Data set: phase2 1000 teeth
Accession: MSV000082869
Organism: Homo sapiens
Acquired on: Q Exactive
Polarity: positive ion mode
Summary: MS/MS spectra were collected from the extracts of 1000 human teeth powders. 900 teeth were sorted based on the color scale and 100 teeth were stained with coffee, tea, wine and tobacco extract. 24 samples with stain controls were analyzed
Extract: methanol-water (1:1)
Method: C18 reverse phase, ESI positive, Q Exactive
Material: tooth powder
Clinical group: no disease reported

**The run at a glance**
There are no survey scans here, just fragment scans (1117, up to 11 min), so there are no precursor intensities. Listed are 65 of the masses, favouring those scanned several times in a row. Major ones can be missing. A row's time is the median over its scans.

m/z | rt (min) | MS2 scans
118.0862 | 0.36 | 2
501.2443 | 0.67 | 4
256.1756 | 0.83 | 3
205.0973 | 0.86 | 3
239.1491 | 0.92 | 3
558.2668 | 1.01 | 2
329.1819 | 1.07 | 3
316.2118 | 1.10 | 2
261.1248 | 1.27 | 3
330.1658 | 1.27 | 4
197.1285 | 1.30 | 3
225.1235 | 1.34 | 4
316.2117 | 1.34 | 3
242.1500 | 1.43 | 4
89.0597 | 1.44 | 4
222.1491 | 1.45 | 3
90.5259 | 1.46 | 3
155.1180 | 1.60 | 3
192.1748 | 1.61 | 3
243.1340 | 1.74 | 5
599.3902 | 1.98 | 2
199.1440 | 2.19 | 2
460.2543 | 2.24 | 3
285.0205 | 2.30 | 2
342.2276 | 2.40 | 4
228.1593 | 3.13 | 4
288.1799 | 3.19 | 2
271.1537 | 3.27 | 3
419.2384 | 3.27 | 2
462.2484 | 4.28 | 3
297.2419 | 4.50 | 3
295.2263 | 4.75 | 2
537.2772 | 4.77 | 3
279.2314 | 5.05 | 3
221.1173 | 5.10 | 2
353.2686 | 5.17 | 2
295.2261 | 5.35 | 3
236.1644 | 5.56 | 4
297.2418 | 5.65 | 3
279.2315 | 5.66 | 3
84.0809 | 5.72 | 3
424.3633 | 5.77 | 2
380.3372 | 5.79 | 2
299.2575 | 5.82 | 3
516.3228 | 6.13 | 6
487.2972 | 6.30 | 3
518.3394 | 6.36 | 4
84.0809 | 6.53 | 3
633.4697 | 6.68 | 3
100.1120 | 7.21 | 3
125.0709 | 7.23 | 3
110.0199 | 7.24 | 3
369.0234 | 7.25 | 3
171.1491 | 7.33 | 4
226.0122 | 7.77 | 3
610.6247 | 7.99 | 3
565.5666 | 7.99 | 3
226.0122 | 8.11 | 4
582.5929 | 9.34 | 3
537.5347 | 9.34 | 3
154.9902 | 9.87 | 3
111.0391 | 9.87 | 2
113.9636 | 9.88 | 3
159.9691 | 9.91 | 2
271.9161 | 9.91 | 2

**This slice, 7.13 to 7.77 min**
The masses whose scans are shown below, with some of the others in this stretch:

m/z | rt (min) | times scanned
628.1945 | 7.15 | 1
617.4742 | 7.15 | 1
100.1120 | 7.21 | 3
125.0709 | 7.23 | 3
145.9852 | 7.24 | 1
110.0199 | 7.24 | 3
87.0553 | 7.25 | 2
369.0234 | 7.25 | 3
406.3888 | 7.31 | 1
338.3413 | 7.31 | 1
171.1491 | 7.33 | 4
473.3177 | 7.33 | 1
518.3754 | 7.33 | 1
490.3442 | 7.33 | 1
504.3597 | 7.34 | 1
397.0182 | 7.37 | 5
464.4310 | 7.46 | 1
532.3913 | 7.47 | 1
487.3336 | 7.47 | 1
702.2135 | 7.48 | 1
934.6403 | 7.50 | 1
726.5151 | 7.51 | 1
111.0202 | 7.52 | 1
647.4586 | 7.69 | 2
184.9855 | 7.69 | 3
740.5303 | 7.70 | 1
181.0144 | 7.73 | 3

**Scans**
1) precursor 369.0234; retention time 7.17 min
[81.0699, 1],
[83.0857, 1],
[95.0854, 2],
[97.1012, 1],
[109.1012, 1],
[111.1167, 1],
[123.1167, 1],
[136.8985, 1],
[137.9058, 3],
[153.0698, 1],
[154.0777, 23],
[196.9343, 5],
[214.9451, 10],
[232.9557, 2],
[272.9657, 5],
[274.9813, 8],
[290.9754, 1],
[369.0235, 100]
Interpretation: Likely inorganic or metal-containing ion.

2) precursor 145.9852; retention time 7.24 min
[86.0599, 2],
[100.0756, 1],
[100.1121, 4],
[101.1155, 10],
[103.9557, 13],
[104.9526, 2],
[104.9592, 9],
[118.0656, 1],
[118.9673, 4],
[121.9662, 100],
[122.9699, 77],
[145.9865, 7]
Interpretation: Likely inorganic or metal-containing ion.

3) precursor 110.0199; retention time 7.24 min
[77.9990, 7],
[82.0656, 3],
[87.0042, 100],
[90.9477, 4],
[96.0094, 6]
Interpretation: Likely inorganic or metal-containing ion. A better scan would help confirm this.

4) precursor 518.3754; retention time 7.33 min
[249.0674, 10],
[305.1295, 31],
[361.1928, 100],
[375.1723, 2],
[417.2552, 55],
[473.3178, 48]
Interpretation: Precursor loses C2H7N to 473.3178. Formula candidates: C31H53NO3P+ 0.23.

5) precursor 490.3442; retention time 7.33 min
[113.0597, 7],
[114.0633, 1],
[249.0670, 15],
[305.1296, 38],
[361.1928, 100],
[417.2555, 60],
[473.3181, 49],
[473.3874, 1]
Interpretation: Tentative composition C29H49NO3P+. Likely class: Benzene and substituted derivatives.
Annotated peaks:
473.3181 = C29H46O3P+
417.2555 = C25H38O3P+
361.1928 = C21H30O3P+
305.1296 = C17H22O3P+
249.0670 = C13H14O3P+

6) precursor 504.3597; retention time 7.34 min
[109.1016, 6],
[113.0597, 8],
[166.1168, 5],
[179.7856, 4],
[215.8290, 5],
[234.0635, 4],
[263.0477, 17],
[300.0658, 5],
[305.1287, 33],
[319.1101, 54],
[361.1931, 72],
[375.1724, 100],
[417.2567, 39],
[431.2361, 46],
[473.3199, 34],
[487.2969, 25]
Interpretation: By mass alone: 113.0597 C6H9O2+, 109.1016 C8H13+.

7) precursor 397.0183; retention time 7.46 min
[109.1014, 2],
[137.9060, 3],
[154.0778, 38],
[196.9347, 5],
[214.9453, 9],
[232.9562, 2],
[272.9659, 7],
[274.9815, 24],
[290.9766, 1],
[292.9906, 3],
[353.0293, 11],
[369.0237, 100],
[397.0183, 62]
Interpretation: Precursor loses CO to 369.0237, CO2 to 353.0293. Formula candidates: C19H14BrN2O3+ 0.37.

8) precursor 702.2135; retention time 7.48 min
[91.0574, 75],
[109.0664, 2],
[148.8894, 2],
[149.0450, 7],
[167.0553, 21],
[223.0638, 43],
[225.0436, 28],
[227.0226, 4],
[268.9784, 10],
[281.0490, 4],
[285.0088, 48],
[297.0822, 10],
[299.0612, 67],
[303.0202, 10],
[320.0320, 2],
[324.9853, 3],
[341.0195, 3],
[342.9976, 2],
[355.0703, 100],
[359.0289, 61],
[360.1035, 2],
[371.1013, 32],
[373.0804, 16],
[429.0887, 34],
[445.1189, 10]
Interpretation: Likely siloxane background ion.

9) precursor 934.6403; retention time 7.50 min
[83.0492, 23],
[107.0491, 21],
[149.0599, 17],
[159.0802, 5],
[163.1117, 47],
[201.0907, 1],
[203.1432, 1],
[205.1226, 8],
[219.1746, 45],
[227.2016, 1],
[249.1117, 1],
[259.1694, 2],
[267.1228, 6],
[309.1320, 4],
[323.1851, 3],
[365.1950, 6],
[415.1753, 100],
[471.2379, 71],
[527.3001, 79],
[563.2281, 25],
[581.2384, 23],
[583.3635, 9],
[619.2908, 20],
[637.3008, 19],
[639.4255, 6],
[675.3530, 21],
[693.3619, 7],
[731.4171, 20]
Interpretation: Likely CC(C)(C)c1cc(CCC(=O)OCC(CO)(COC(=O)CCc2cc(C(C)(C)C)c(O)c(C(C)(C)C)c2)COC(=O)CCc2cc(C(C)(C)C)c(O)c(C(C)(C)C)c2)cc(C(C)(C)C)c1O (C56H84O10, [M+NH4]+).
Chance of each structure for C56H84O10 [M+NH4]+:
CC(C)(C)c1cc(CCC(=O)OCC(CO)(COC(=O)CCc2cc(C(C)(C)C)c(O)c(C(C)(C)C)c2)COC(=O)CCc2cc(C(C)(C)C)c(O)c(C(C)(C)C)c2)cc(C(C)(C)C)c1O, p=75%
not listed, p=25%
Annotated peaks:
693.3619 = C40H53O10+
639.4255 = C39H59O7+
637.3008 = C36H45O10+
583.3635 = C35H51O7+
581.2384 = C32H37O10+
527.3001 = C31H43O7+
471.2379 = C27H35O7+
415.1753 = C23H27O7+
365.1950 = C20H29O6+
309.1320 = C16H21O6+
267.1228 = C14H19O5+
219.1746 = C15H23O+ from *Cc1cc(C(C)(C)C)c(O)c(C(C)(C)C)c1
205.1226 = C13H17O2+
163.1117 = C11H15O+
159.0802 = C11H11O+
149.0599 = C9H9O2+
107.0491 = C7H7O+ hydroxybenzyl
83.0492 = C5H7O+

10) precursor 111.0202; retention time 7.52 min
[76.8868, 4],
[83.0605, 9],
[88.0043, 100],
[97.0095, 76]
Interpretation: Tentative composition C2H8O3P+. A better scan would help confirm this.

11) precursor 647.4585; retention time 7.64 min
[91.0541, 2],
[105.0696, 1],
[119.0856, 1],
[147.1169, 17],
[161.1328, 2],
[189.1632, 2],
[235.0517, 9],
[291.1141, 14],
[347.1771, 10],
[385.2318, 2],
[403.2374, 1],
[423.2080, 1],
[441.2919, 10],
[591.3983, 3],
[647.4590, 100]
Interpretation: Tentatively Irgafos 168, CC(C)(C)c1ccc(OP(Oc2ccc(C(C)(C)C)cc2C(C)(C)C)Oc2ccc(C(C)(C)C)cc2C(C)(C)C)c(C(C)(C)C)c1 (C42H63O3P, [M+H]+). Likely class: Benzene and substituted derivatives.
Chance of each structure for C42H63O3P [M+H]+:
Irgafos 168, CC(C)(C)c1ccc(OP(Oc2ccc(C(C)(C)C)cc2C(C)(C)C)Oc2ccc(C(C)(C)C)cc2C(C)(C)C)c(C(C)(C)C)c1, p=62%
tris(3,5-ditert-butylphenyl) phosphite, CC(C)(C)c1cc(OP(Oc2cc(C(C)(C)C)cc(C(C)(C)C)c2)Oc2cc(C(C)(C)C)cc(C(C)(C)C)c2)cc(C(C)(C)C)c1, p=4%
not listed, p=34%
Annotated peaks:
647.4590 = C42H64O3P+ (precursor)
591.3983 = C38H56O3P+
423.2080 = C26H32O3P+
347.1771 = C20H28O3P+
291.1141 = C16H20O3P+
235.0517 = C12H12O3P+
189.1632 = C14H21+
161.1328 = C12H17+
147.1169 = C11H15+
105.0696 = C8H9+
91.0541 = C7H7+

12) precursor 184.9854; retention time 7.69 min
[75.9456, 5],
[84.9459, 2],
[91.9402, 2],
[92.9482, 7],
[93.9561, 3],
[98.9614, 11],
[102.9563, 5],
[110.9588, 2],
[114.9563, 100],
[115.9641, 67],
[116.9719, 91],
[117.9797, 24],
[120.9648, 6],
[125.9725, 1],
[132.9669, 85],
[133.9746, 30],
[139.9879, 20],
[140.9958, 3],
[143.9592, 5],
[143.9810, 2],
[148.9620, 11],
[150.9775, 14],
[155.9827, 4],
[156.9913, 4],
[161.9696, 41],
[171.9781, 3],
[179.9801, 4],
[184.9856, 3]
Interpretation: Likely inorganic or metal-containing ion.

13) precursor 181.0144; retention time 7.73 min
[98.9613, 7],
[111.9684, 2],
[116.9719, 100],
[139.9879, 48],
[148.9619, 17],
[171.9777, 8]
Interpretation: Likely inorganic or metal-containing ion.

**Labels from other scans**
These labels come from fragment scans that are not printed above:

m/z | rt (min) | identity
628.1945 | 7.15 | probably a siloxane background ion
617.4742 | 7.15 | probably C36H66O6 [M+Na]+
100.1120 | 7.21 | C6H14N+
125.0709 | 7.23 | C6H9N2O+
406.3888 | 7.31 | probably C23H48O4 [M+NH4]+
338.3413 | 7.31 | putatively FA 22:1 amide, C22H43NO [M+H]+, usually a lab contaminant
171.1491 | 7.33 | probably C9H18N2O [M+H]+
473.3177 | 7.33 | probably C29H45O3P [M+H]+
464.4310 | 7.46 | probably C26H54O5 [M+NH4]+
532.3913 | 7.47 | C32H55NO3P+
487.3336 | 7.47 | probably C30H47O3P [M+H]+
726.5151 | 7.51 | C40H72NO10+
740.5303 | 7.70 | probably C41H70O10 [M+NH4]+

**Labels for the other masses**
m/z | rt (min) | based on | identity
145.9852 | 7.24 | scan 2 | probably an inorganic or metal-containing ion
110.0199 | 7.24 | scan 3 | probably an inorganic or metal-containing ion
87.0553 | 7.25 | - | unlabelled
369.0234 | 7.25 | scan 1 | probably an inorganic or metal-containing ion
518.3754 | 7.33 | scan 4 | unlabelled
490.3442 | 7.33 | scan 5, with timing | probably [M+NH4]+ of the molecule that gives 473.3177 (C29H45O3P)
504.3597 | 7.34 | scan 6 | unlabelled
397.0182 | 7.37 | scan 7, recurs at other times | unlabelled (perhaps background, or a peak's tail)
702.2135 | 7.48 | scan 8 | probably a siloxane background ion
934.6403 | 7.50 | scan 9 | likely CC(C)(C)c1cc(CCC(=O)OCC(CO)(COC(=O)CCc2cc(C(C)(C)C)c(O)c(C(C)(C)C)c2)COC(=O)CCc2cc(C(C)(C)C)c(O)c(C(C)(C)C)c2)cc(C(C)(C)C)c1O, C56H84O10 [M+NH4]+, usually a lab contaminant
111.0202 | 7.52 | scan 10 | tentatively C2H8O3P+
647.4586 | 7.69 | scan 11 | tentatively Irgafos 168, C42H63O3P [M+H]+, usually a lab contaminant
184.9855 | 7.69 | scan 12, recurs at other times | probably an inorganic or metal-containing ion (perhaps background, or a peak's tail)
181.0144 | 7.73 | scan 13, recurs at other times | probably an inorganic or metal-containing ion (perhaps background, or a peak's tail)

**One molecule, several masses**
- At 7.33 min, 2 masses probably come from one molecule, C29H45O3P: 473.3177 [M+H]+ and 490.3442 [M+NH4]+.